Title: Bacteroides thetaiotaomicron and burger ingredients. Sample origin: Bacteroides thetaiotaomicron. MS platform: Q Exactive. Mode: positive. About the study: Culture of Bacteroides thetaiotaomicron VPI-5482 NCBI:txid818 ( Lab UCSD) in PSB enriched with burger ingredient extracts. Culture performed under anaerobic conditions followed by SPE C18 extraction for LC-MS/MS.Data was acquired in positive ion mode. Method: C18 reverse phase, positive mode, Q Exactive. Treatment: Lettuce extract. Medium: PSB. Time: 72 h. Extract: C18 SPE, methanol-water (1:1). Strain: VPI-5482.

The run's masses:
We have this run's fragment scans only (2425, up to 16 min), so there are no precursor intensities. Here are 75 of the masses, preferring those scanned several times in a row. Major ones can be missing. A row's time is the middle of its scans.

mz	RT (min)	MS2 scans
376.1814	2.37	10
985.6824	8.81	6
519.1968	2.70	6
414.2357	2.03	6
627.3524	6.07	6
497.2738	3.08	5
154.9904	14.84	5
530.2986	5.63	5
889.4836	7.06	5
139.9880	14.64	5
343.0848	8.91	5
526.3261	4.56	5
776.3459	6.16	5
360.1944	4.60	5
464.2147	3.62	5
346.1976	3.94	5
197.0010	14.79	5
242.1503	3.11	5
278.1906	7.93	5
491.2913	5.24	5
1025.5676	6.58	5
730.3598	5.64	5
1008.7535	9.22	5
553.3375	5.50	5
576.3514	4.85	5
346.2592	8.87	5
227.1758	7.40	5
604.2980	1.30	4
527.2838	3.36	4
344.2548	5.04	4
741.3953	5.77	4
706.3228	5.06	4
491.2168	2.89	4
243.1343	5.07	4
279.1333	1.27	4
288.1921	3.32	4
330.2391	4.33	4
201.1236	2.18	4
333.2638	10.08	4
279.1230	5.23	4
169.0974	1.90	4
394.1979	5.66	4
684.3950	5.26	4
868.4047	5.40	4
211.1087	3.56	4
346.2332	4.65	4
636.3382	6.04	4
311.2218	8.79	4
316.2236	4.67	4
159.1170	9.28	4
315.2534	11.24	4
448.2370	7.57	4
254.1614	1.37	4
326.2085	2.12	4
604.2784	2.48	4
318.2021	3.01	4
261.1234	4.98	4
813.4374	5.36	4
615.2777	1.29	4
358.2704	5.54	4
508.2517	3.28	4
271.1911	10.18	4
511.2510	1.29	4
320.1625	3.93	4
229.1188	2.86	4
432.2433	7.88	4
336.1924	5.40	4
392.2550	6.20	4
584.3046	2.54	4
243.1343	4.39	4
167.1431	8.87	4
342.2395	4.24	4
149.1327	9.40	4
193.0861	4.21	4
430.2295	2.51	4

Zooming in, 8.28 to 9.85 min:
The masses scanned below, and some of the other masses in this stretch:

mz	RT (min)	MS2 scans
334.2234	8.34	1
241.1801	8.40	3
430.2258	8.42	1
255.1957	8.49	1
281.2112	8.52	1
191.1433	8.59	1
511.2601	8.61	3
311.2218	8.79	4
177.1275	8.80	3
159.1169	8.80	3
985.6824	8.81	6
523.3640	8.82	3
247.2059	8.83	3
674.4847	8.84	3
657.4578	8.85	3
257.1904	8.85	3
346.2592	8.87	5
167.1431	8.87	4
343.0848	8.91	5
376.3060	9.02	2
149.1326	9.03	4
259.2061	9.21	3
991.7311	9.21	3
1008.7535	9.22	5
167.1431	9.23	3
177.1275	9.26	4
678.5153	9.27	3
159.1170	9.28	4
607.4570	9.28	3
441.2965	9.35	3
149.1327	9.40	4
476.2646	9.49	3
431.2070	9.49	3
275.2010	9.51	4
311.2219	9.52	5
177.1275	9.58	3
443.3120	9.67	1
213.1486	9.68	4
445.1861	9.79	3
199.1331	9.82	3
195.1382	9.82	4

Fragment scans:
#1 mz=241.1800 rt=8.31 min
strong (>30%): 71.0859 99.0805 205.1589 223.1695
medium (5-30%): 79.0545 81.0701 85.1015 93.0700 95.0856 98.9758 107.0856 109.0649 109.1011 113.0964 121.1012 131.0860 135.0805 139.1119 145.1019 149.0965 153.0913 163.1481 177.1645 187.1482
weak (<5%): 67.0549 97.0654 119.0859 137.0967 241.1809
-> Tentatively the lipid FA 14:2;O (C14H24O3, [M+H]+). (p = 0.58).
Fragment ions:
- 67.0549 C5H7+ (loss of C9H18O3)
- 71.0859 C5H11+ (loss of C9H14O3)
- 79.0545 C6H7+ (loss of C8H18O3)
- 81.0701 C6H9+ (loss of C8H16O3)
- 85.1015 C6H13+ (loss of C8H12O3)
- 93.0700 C7H9+ (loss of C7H16O3)
- 95.0856 C7H11+ (loss of C7H14O3)
- 97.0654 C6H9O+ (loss of C8H16O2)
- 99.0805 C6H11O+ (loss of C8H14O2)
- 107.0856 C8H11+ (loss of C6H14O3)
- 109.0649 C7H9O+ (loss of C7H16O2)
- 109.1011 C8H13+ (loss of C6H12O3)
- 113.0964 C7H13O+ (loss of C7H12O2)
- 119.0859 C9H11+
- 121.1012 C9H13+ (loss of C5H12O3)
- 131.0860 C10H11+
- 137.0967 C9H13O+ (loss of C5H12O2)
- 139.1119 C9H15O+ (loss of C5H10O2)
- 145.1019 C11H13+
- 153.0913 C9H13O2+ (loss of C5H12O)
- 163.1481 C12H19+ (loss of C2H6O3)
- 177.1645 C13H21+ (loss of CH2O2 + H2O)
- 187.1482 C14H19+ (loss of 3 H2O)
- 205.1589 C14H21O+ (loss of 2 H2O)
- 223.1695 C14H23O2+ (loss of H2O)
- 241.1809 precursor

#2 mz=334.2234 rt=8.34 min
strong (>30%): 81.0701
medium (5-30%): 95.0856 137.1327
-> Likely formula C16H28O6 ([M+NH4]+, ion C16H32NO6+). (p = 0.97).
Structure candidates for C16H28O6 [M+NH4]+, most likely first:
- linalool glucoside, C=CC(C)(CCC=C(C)C)OC1OC(CO)C(O)C(O)C1O: 9%
- Geranyl beta-D-glucopyranoside, CC(C)=CCCC(C)=CCOC1OC(CO)C(O)C(O)C1O: 6%
- something else: 85%
Fragment ions:
- 81.0701 C6H9+
- 95.0856 C7H11+
- 137.1327 C10H17+ (loss of C6H15NO6)

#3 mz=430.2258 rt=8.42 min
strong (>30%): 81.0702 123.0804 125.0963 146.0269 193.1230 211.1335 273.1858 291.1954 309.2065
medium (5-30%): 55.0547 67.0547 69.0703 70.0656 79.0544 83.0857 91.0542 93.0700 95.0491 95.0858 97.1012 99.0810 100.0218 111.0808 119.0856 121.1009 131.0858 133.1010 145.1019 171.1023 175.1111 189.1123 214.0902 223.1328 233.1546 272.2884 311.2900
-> Likely formula C21H35NO6S ([M+H]+, ion C21H36NO6S+). (p = 0.77).
Fragment ions:
- 55.0547 C4H7+
- 67.0547 C5H7+
- 69.0703 C5H9+
- 70.0656 C4H8N+
- 79.0544 C6H7+
- 81.0702 C6H9+
- 83.0857 C6H11+
- 91.0542 C7H7+
- 93.0700 C7H9+
- 95.0491 C6H7O+
- 95.0858 C7H11+
- 97.1012 C7H13+
- 99.0810 C6H11O+
- 100.0218 C4H6NS+
- 111.0808 C7H11O+
- 119.0856 C9H11+
- 121.1009 C9H13+
- 123.0804 C8H11O+
- 125.0963 C8H13O+
- 131.0858 C10H11+
- 133.1010 C10H13+
- 145.1019 C11H13+
- 146.0269 C5H8NO2S+
- 171.1023 C9H15O3+
- 175.1111 C12H15O+
- 189.1123 C9H17O4+
- 193.1230 C12H17O2+
- 211.1335 C12H19O3+
- 214.0902 C10H16NO2S+
- 223.1328 C13H19O3+
- 233.1546 C15H21O2+ (loss of C6H15NO4S)
- 273.1858 C18H25O2+
- 291.1954 C18H27O3+ (loss of C3H9NO3S)
- 309.2065 C18H29O4+ (loss of C3H7NO2S)

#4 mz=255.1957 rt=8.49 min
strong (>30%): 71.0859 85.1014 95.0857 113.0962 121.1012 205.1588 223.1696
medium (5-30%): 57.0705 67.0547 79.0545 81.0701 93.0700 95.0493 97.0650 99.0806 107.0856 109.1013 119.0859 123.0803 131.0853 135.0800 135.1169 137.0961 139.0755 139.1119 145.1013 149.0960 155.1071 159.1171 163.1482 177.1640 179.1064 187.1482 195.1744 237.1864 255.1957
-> Ion formula C15H27O3+; adduct and structure open. (p = 1.00).
Fragment ions:
- 57.0705 C4H9+ (loss of C11H18O3)
- 67.0547 C5H7+ (loss of C10H20O3)
- 71.0859 C5H11+ (loss of C10H16O3)
- 79.0545 C6H7+ (loss of C9H20O3)
- 81.0701 C6H9+ (loss of C9H18O3)
- 85.1014 C6H13+ (loss of C9H14O3)
- 93.0700 C7H9+ (loss of C8H18O3)
- 95.0493 C6H7O+ (loss of C9H20O2)
- 95.0857 C7H11+ (loss of C8H16O3)
- 97.0650 C6H9O+ (loss of C9H18O2)
- 99.0806 C6H11O+ (loss of C9H16O2)
- 107.0856 C8H11+ (loss of C7H16O3)
- 109.1013 C8H13+ (loss of C7H14O3)
- 113.0962 C7H13O+ (loss of C8H14O2)
- 119.0859 C9H11+
- 121.1012 C9H13+ (loss of C6H14O3)
- 123.0803 C8H11O+ (loss of C7H16O2)
- 131.0853 C10H11+
- 135.0800 C9H11O+
- 135.1169 C10H15+ (loss of C5H12O3)
- 137.0961 C9H13O+ (loss of C6H14O2)
- 139.0755 C8H11O2+ (loss of C7H16O)
- 139.1119 C9H15O+ (loss of C6H12O2)
- 155.1071 C9H15O2+ (loss of C6H12O)
- 159.1171 C12H15+
- 163.1482 C12H19+ (loss of C3H8O3)
- 177.1640 C13H21+ (loss of C2H6O3)
- 187.1482 C14H19+
- 195.1744 C13H23O+ (loss of C2H4O2)
- 205.1588 C14H21O+
- 223.1696 C14H23O2+ (loss of CH4O)
- 255.1957 precursor

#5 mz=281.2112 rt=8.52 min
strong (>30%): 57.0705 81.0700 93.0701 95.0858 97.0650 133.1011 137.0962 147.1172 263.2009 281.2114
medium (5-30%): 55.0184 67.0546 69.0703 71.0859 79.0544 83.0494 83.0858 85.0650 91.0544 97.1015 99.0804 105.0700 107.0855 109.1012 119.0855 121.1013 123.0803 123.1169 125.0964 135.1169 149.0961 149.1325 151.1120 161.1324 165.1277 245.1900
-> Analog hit: FA 18:2;O3 | [M+H-2H2O]+ | delta -12.0000 | -C. Ion formula C17H29O3+. The scaffold is a hypothesis.
Fragment ions:
- 55.0184 C3H3O+
- 57.0705 C4H9+
- 67.0546 C5H7+
- 69.0703 C5H9+
- 71.0859 C5H11+
- 79.0544 C6H7+
- 81.0700 C6H9+
- 83.0494 C5H7O+ (loss of C12H22O2)
- 83.0858 C6H11+ (loss of C11H18O3)
- 85.0650 C5H9O+ (loss of C12H20O2)
- 91.0544 C7H7+ (loss of C10H22O3)
- 93.0701 C7H9+ (loss of C10H20O3)
- 95.0858 C7H11+ (loss of C10H18O3)
- 97.0650 C6H9O+ (loss of C11H20O2)
- 97.1015 C7H13+ (loss of C10H16O3)
- 105.0700 C8H9+ (loss of C9H20O3)
- 107.0855 C8H11+ (loss of C9H18O3)
- 109.1012 C8H13+ (loss of C9H16O3)
- 119.0855 C9H11+ (loss of C8H18O3)
- 121.1013 C9H13+ (loss of C8H16O3)
- 123.0803 C8H11O+ (loss of C9H18O2)
- 123.1169 C9H15+ (loss of C8H14O3)
- 125.0964 C8H13O+ (loss of C9H16O2)
- 133.1011 C10H13+ (loss of C7H16O3)
- 135.1169 C10H15+ (loss of C7H14O3)
- 137.0962 C9H13O+ (loss of C8H16O2)
- 147.1172 C11H15+ (loss of C6H14O3)
- 149.0961 C10H13O+ (loss of C7H16O2)
- 149.1325 C11H17+ (loss of C6H12O3)
- 151.1120 C10H15O+ (loss of C7H14O2)
- 161.1324 C12H17+ (loss of C5H12O3)
- 245.1900 C17H25O+ (loss of 2 H2O)
- 263.2009 C17H27O2+ (loss of H2O)
- 281.2114 precursor

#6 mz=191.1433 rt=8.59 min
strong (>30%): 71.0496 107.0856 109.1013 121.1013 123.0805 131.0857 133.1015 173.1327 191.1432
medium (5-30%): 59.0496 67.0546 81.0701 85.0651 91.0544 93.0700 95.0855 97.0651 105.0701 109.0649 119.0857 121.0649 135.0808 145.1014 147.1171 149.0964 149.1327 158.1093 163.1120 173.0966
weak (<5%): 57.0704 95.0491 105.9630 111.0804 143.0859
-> Ion formula C13H19O+; adduct and structure open. (p = 1.00).
Structure candidates for C13H18O [M+H]+, most likely first:
- 4-(2,6,6-trimethylcyclohex-2-en-1-ylidene)but-3-en-2-one, CC(=O)C=C=C1C(C)=CCCC1(C)C: 25%
- 4-(6,6-dimethyl-2-bicyclo[3.1.1]hept-2-enyl)but-3-en-2-one, CC(=O)C=CC1=CCC2CC1C2(C)C: 7%
- 6,10-dimethylundeca-3,5,7,9-tetraen-2-one, CC(=O)C=CC=C(C)C=CC=C(C)C: 4%
- CC(=O)C=CC1=C(C)CC2C1C2(C)C: 4%
- something else: 60%
Fragment ions:
- 57.0704 C4H9+ (loss of C9H10O)
- 59.0496 C3H7O+ (loss of C10H12)
- 67.0546 C5H7+ (loss of C8H12O)
- 71.0496 C4H7O+ (loss of C9H12)
- 81.0701 C6H9+ (loss of C7H10O)
- 85.0651 C5H9O+ (loss of C8H10)
- 91.0544 C7H7+ (loss of C6H12O)
- 93.0700 C7H9+ (loss of C6H10O)
- 95.0491 C6H7O+ (loss of C7H12)
- 95.0855 C7H11+ (loss of C6H8O)
- 97.0651 C6H9O+ (loss of C7H10)
- 105.0701 C8H9+ (loss of C5H10O)
- 107.0856 C8H11+ (loss of C5H8O)
- 109.0649 C7H9O+ (loss of C6H10)
- 109.1013 C8H13+ (loss of C5H6O)
- 111.0804 C7H11O+ (loss of C6H8)
- 119.0857 C9H11+ (loss of C4H8O)
- 121.0649 C8H9O+ (loss of C5H10)
- 121.1013 C9H13+ (loss of C4H6O)
- 123.0805 C8H11O+ (loss of C5H8)
- 131.0857 C10H11+ (loss of C3H8O)
- 133.1015 C10H13+ (loss of C3H6O)
- 135.0808 C9H11O+ (loss of C4H8)
- 143.0859 C11H11+
- 145.1014 C11H13+ (loss of C2H6O)
- 147.1171 C11H15+ (loss of C2H4O)
- 149.0964 C10H13O+ (loss of C3H6)
- 149.1327 C11H17+ (loss of C2H2O)
- 163.1120 C11H15O+ (loss of C2H4)
- 173.1327 C13H17+ (loss of H2O)
- 191.1432 precursor

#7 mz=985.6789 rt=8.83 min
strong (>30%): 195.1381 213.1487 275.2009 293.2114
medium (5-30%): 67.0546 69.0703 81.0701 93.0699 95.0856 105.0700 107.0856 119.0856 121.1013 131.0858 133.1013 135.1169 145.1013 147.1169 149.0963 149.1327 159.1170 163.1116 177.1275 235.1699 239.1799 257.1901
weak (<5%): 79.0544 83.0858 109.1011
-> Low-mass fragments fit 163.1116 C11H15O+, 159.1170 C12H15+, 149.1327 C11H17+, 149.0963 C10H13O+, 147.1169 C11H15+, 145.1013 C11H13+, 135.1169 C10H15+, 133.1013 C10H13+, 131.0858 C10H11+, 121.1013 C9H13+, 119.0856 C9H11+, 107.0856 C8H11+, 105.0700 C8H9+, 95.0856 C7H11+, 93.0699 C7H9+, 81.0701 C6H9+, 69.0703 C5H9+, 67.0546 C5H7+. No confident formula. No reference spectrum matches.

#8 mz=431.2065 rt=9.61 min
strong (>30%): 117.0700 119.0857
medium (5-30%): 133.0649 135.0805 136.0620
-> Tentative composition C24H31O7+. (p = 0.63).
Fragment ions:
- 117.0700 C9H9+
- 119.0857 C9H11+
- 133.0649 C9H9O+
- 135.0805 C9H11O+

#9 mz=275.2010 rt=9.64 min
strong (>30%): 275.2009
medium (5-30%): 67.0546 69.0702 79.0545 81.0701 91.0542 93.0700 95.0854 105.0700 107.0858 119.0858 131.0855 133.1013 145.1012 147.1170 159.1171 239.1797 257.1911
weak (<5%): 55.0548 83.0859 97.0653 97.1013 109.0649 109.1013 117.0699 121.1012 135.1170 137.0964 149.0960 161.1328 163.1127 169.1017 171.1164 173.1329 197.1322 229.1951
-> Ion formula C18H27O2+; adduct and structure open. Possibly formed in the source. (p = 1.00).
Fragment ions:
- 55.0548 C4H7+
- 67.0546 C5H7+
- 69.0702 C5H9+
- 79.0545 C6H7+ (loss of C12H20O2)
- 81.0701 C6H9+ (loss of C12H18O2)
- 83.0859 C6H11+ (loss of C12H16O2)
- 91.0542 C7H7+ (loss of C11H20O2)
- 93.0700 C7H9+ (loss of C11H18O2)
- 95.0854 C7H11+ (loss of C11H16O2)
- 97.0653 C6H9O+ (loss of C12H18O)
- 97.1013 C7H13+ (loss of C11H14O2)
- 105.0700 C8H9+ (loss of C10H18O2)
- 107.0858 C8H11+ (loss of C10H16O2)
- 109.0649 C7H9O+ (loss of C11H18O)
- 109.1013 C8H13+ (loss of C10H14O2)
- 117.0699 C9H9+ (loss of C9H18O2)
- 119.0858 C9H11+ (loss of C9H16O2)
- 121.1012 C9H13+ (loss of C9H14O2)
- 131.0855 C10H11+ (loss of C8H16O2)
- 133.1013 C10H13+ (loss of C8H14O2)
- 135.1170 C10H15+ (loss of C8H12O2)
- 137.0964 C9H13O+ (loss of C9H14O)
- 145.1012 C11H13+ (loss of C7H14O2)
- 147.1170 C11H15+ (loss of C7H12O2)
- 149.0960 C10H13O+ (loss of C8H14O)
- 159.1171 C12H15+ (loss of C6H12O2)
- 161.1328 C12H17+ (loss of C6H10O2)
- 163.1127 C11H15O+ (loss of C7H12O)
- 171.1164 C13H15+ (loss of C5H12O2)
- 173.1329 C13H17+ (loss of C5H10O2)
- 197.1322 C15H17+
- 229.1951 C17H25+ (loss of CH2O2)
- 239.1797 C18H23+ (loss of 2 H2O)
- 257.1911 C18H25O+ (loss of H2O)
- 275.2009 precursor

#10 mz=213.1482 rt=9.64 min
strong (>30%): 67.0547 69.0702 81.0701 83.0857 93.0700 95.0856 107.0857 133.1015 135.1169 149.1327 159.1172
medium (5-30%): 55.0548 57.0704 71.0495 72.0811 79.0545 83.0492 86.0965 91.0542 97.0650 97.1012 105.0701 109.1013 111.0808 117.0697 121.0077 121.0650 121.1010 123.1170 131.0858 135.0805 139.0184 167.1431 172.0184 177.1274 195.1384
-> Ion formula C12H21O3+; adduct and structure open. (p = 1.00).
Fragment ions:
- 55.0548 C4H7+ (loss of C8H14O3)
- 57.0704 C4H9+ (loss of C8H12O3)
- 67.0547 C5H7+ (loss of C7H14O3)
- 69.0702 C5H9+ (loss of C7H12O3)
- 71.0495 C4H7O+ (loss of C8H14O2)
- 79.0545 C6H7+ (loss of C6H14O3)
- 81.0701 C6H9+ (loss of C6H12O3)
- 83.0492 C5H7O+ (loss of C7H14O2)
- 83.0857 C6H11+ (loss of C6H10O3)
- 91.0542 C7H7+
- 93.0700 C7H9+ (loss of C5H12O3)
- 95.0856 C7H11+ (loss of C5H10O3)
- 97.0650 C6H9O+ (loss of C6H12O2)
- 97.1012 C7H13+ (loss of C5H8O3)
- 105.0701 C8H9+
- 107.0857 C8H11+ (loss of C4H10O3)
- 109.1013 C8H13+ (loss of C4H8O3)
- 111.0808 C7H11O+ (loss of C5H10O2)
- 117.0697 C9H9+
- 121.1010 C9H13+ (loss of C3H8O3)
- 123.1170 C9H15+ (loss of C3H6O3)
- 131.0858 C10H11+
- 133.1015 C10H13+
- 135.0805 C9H11O+
- 135.1169 C10H15+ (loss of C2H6O3)
- 149.1327 C11H17+ (loss of CH2O2 + H2O)
- 159.1172 C12H15+ (loss of 3 H2O)
- 167.1431 C11H19O+ (loss of CH2O2)
- 177.1274 C12H17O+ (loss of 2 H2O)
- 195.1384 C12H19O2+ (loss of H2O)

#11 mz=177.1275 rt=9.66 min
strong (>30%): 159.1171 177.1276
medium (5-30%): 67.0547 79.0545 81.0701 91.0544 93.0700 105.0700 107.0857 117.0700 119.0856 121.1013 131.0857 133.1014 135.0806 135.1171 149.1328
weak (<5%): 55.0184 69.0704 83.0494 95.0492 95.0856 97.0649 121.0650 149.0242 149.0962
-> Ion formula C12H17O+; adduct and structure open. (p = 1.00).
Fragment ions:
- 55.0184 C3H3O+ (loss of C9H14)
- 67.0547 C5H7+ (loss of C7H10O)
- 69.0704 C5H9+ (loss of C7H8O)
- 79.0545 C6H7+ (loss of C6H10O)
- 81.0701 C6H9+ (loss of C6H8O)
- 83.0494 C5H7O+ (loss of C7H10)
- 91.0544 C7H7+ (loss of C5H10O)
- 93.0700 C7H9+ (loss of C5H8O)
- 95.0492 C6H7O+ (loss of C6H10)
- 95.0856 C7H11+ (loss of C5H6O)
- 97.0649 C6H9O+ (loss of C6H8)
- 105.0700 C8H9+ (loss of C4H8O)
- 107.0857 C8H11+ (loss of C4H6O)
- 117.0700 C9H9+ (loss of C3H8O)
- 119.0856 C9H11+ (loss of C3H6O)
- 121.0650 C8H9O+ (loss of C4H8)
- 121.1013 C9H13+ (loss of C3H4O)
- 131.0857 C10H11+ (loss of C2H6O)
- 133.1014 C10H13+ (loss of C2H4O)
- 135.0806 C9H11O+ (loss of C3H6)
- 135.1171 C10H15+ (loss of C2H2O)
- 149.0962 C10H13O+ (loss of C2H4)
- 149.1328 C11H17+ (loss of CO)
- 159.1171 C12H15+ (loss of H2O)
- 177.1276 precursor

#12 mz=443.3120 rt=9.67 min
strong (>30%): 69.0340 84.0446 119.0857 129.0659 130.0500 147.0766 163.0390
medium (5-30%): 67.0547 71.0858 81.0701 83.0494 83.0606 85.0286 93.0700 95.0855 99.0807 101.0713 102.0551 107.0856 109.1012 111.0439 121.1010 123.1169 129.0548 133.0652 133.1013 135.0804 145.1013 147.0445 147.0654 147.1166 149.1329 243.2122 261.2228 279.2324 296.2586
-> Likely formula C23H42N2O6 ([M+H]+, ion C23H43N2O6+). (p = 0.96).
Fragment ions:
- 67.0547 C5H7+
- 69.0340 C4H5O+
- 71.0858 C5H11+
- 81.0701 C6H9+
- 83.0494 C5H7O+
- 83.0606 C4H7N2+
- 84.0446 C4H6NO+
- 85.0286 C4H5O2+
- 93.0700 C7H9+
- 95.0855 C7H11+
- 99.0807 C6H11O+
- 101.0713 C4H9N2O+
- 102.0551 C4H8NO2+
- 107.0856 C8H11+
- 109.1012 C8H13+
- 111.0439 C6H7O2+
- 119.0857 C9H11+
- 121.1010 C9H13+
- 123.1169 C9H15+
- 129.0548 C6H9O3+
- 129.0659 C5H9N2O2+
- 130.0500 C5H8NO3+
- 133.0652 C9H9O+
- 133.1013 C10H13+
- 135.0804 C9H11O+
- 145.1013 C11H13+
- 147.0445 C9H7O2+
- 147.0654 C6H11O4+
- 147.0766 C5H11N2O3+
- 147.1166 C11H15+
- 149.1329 C11H17+
- 163.0390 C9H7O3+
- 279.2324 C18H31O2+ (loss of C5H12N2O4)
- 296.2586 C18H34NO2+ (loss of C5H9NO4)

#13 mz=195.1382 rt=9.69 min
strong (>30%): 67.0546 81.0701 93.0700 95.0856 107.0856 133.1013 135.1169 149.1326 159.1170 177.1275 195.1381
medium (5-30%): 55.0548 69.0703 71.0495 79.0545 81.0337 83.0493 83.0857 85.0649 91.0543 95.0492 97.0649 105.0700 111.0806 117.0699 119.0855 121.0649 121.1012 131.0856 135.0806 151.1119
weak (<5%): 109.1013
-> Ion formula C12H19O2+; adduct and structure open. (p = 1.00).
Fragment ions:
- 55.0548 C4H7+ (loss of C8H12O2)
- 67.0546 C5H7+ (loss of C7H12O2)
- 69.0703 C5H9+ (loss of C7H10O2)
- 71.0495 C4H7O+ (loss of C8H12O)
- 79.0545 C6H7+ (loss of C6H12O2)
- 81.0337 C5H5O+ (loss of C7H14O)
- 81.0701 C6H9+ (loss of C6H10O2)
- 83.0493 C5H7O+ (loss of C7H12O)
- 83.0857 C6H11+ (loss of C6H8O2)
- 85.0649 C5H9O+ (loss of C7H10O)
- 91.0543 C7H7+ (loss of C5H12O2)
- 93.0700 C7H9+ (loss of C5H10O2)
- 95.0492 C6H7O+ (loss of C6H12O)
- 95.0856 C7H11+ (loss of C5H8O2)
- 97.0649 C6H9O+ (loss of C6H10O)
- 105.0700 C8H9+ (loss of C4H10O2)
- 107.0856 C8H11+ (loss of C4H8O2)
- 109.1013 C8H13+ (loss of C4H6O2)
- 111.0806 C7H11O+ (loss of C5H8O)
- 117.0699 C9H9+
- 119.0855 C9H11+ (loss of C3H8O2)
- 121.0649 C8H9O+ (loss of C4H10O)
- 121.1012 C9H13+ (loss of C3H6O2)
- 131.0856 C10H11+
- 133.1013 C10H13+ (loss of C2H6O2)
- 135.0806 C9H11O+ (loss of C3H8O)
- 135.1169 C10H15+ (loss of C2H4O2)
- 149.1326 C11H17+ (loss of CH2O2)
- 151.1119 C10H15O+ (loss of C2H4O)
- 159.1170 C12H15+ (loss of 2 H2O)
- 177.1275 C12H17O+ (loss of H2O)
- 195.1381 precursor

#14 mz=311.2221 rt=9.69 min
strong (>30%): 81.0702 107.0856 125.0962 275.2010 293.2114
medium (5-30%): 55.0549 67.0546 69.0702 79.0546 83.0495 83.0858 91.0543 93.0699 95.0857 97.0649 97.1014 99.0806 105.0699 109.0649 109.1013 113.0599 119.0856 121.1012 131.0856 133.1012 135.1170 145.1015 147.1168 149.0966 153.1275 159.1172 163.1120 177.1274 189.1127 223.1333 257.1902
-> Ion formula C18H31O4+; adduct and structure open. (p = 1.00).
Fragment ions:
- 55.0549 C4H7+
- 67.0546 C5H7+
- 69.0702 C5H9+
- 79.0546 C6H7+
- 81.0702 C6H9+
- 83.0495 C5H7O+
- 83.0858 C6H11+
- 91.0543 C7H7+
- 93.0699 C7H9+
- 95.0857 C7H11+
- 97.0649 C6H9O+
- 97.1014 C7H13+
- 99.0806 C6H11O+
- 105.0699 C8H9+
- 107.0856 C8H11+
- 109.0649 C7H9O+
- 109.1013 C8H13+
- 113.0599 C6H9O2+ (loss of C12H22O2)
- 119.0856 C9H11+ (loss of C9H20O4)
- 121.1012 C9H13+ (loss of C9H18O4)
- 125.0962 C8H13O+ (loss of C10H18O3)
- 131.0856 C10H11+
- 133.1012 C10H13+ (loss of C8H18O4)
- 135.1170 C10H15+ (loss of C8H16O4)
- 145.1015 C11H13+
- 147.1168 C11H15+ (loss of C7H16O4)
- 149.0966 C10H13O+ (loss of C8H18O3)
- 153.1275 C10H17O+ (loss of C8H14O3)
- 159.1172 C12H15+
- 163.1120 C11H15O+ (loss of C7H16O3)
- 177.1274 C12H17O+ (loss of C6H14O3)
- 189.1127 C9H17O4+ (loss of C9H14)
- 223.1333 C13H19O3+ (loss of C5H12O)
- 257.1902 C18H25O+ (loss of 3 H2O)
- 275.2010 C18H27O2+ (loss of 2 H2O)
- 293.2114 C18H29O3+ (loss of H2O)

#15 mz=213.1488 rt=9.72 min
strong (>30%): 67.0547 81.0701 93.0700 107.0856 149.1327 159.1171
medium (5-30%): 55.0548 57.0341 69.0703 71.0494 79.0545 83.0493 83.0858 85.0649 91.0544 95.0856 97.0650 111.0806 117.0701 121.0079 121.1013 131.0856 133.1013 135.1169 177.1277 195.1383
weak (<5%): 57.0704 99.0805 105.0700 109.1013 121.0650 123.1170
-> Ion formula C12H21O3+; adduct and structure open. (p = 1.00).
Fragment ions:
- 55.0548 C4H7+ (loss of C8H14O3)
- 57.0341 C3H5O+ (loss of C9H16O2)
- 57.0704 C4H9+ (loss of C8H12O3)
- 67.0547 C5H7+ (loss of C7H14O3)
- 69.0703 C5H9+ (loss of C7H12O3)
- 71.0494 C4H7O+ (loss of C8H14O2)
- 79.0545 C6H7+ (loss of C6H14O3)
- 81.0701 C6H9+ (loss of C6H12O3)
- 83.0493 C5H7O+ (loss of C7H14O2)
- 83.0858 C6H11+ (loss of C6H10O3)
- 85.0649 C5H9O+ (loss of C7H12O2)
- 91.0544 C7H7+
- 93.0700 C7H9+ (loss of C5H12O3)
- 95.0856 C7H11+ (loss of C5H10O3)
- 97.0650 C6H9O+ (loss of C6H12O2)
- 99.0805 C6H11O+ (loss of C6H10O2)
- 105.0700 C8H9+
- 107.0856 C8H11+ (loss of C4H10O3)
- 109.1013 C8H13+ (loss of C4H8O3)
- 111.0806 C7H11O+ (loss of C5H10O2)
- 117.0701 C9H9+
- 121.1013 C9H13+ (loss of C3H8O3)
- 123.1170 C9H15+ (loss of C3H6O3)
- 131.0856 C10H11+
- 133.1013 C10H13+
- 135.1169 C10H15+ (loss of C2H6O3)
- 149.1327 C11H17+ (loss of CH2O2 + H2O)
- 159.1171 C12H15+ (loss of 3 H2O)
- 177.1277 C12H17O+ (loss of 2 H2O)
- 195.1383 C12H19O2+ (loss of H2O)

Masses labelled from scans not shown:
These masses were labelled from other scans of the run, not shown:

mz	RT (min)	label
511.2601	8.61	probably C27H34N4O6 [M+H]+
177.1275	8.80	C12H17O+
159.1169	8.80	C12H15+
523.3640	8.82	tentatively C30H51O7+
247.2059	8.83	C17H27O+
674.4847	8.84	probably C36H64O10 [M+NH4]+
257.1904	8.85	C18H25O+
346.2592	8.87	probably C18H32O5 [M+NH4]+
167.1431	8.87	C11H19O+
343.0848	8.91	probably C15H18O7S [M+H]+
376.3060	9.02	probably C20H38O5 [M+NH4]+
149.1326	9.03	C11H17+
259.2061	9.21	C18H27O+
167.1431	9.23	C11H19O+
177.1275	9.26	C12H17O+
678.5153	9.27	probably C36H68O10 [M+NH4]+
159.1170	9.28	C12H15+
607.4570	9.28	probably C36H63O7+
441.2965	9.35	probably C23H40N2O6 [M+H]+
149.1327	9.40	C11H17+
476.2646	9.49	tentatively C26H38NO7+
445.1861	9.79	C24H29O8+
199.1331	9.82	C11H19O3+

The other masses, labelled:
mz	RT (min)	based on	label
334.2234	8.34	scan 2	probably C16H28O6 [M+NH4]+
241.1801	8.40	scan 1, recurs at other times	tentatively FA 14:2;O, C14H24O3 [M+H]+ (perhaps background, or a peak's tail)
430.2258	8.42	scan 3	probably C21H35NO6S [M+H]+
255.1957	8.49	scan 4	C15H27O3+
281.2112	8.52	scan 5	C17H29O3+
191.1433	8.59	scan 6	C13H19O+
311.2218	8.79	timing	probably [M+H-H2O]+ of the molecule that gives 346.2592 (C18H32O5)
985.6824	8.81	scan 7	no label
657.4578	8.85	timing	probably [M+H]+ of the molecule that gives 674.4847 (C36H64O10)
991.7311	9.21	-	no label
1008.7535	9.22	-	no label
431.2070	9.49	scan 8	tentatively C24H31O7+
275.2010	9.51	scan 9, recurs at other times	C18H27O2+ (perhaps background, or a peak's tail)
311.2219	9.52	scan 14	C18H31O4+
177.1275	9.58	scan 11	C12H17O+
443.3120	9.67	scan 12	probably C23H42N2O6 [M+H]+
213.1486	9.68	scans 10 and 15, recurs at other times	C12H21O3+ (perhaps background, or a peak's tail)
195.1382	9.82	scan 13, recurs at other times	C12H19O2+ (perhaps background, or a peak's tail)

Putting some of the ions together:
- At 8.84 min, 2 masses probably come from one molecule, C36H64O10: 674.4847 [M+NH4]+ and 657.4578 [M+H]+.
- At 8.87 min, 2 masses probably come from one molecule, C18H32O5: 346.2592 [M+NH4]+ and 311.2218 [M+H-H2O]+.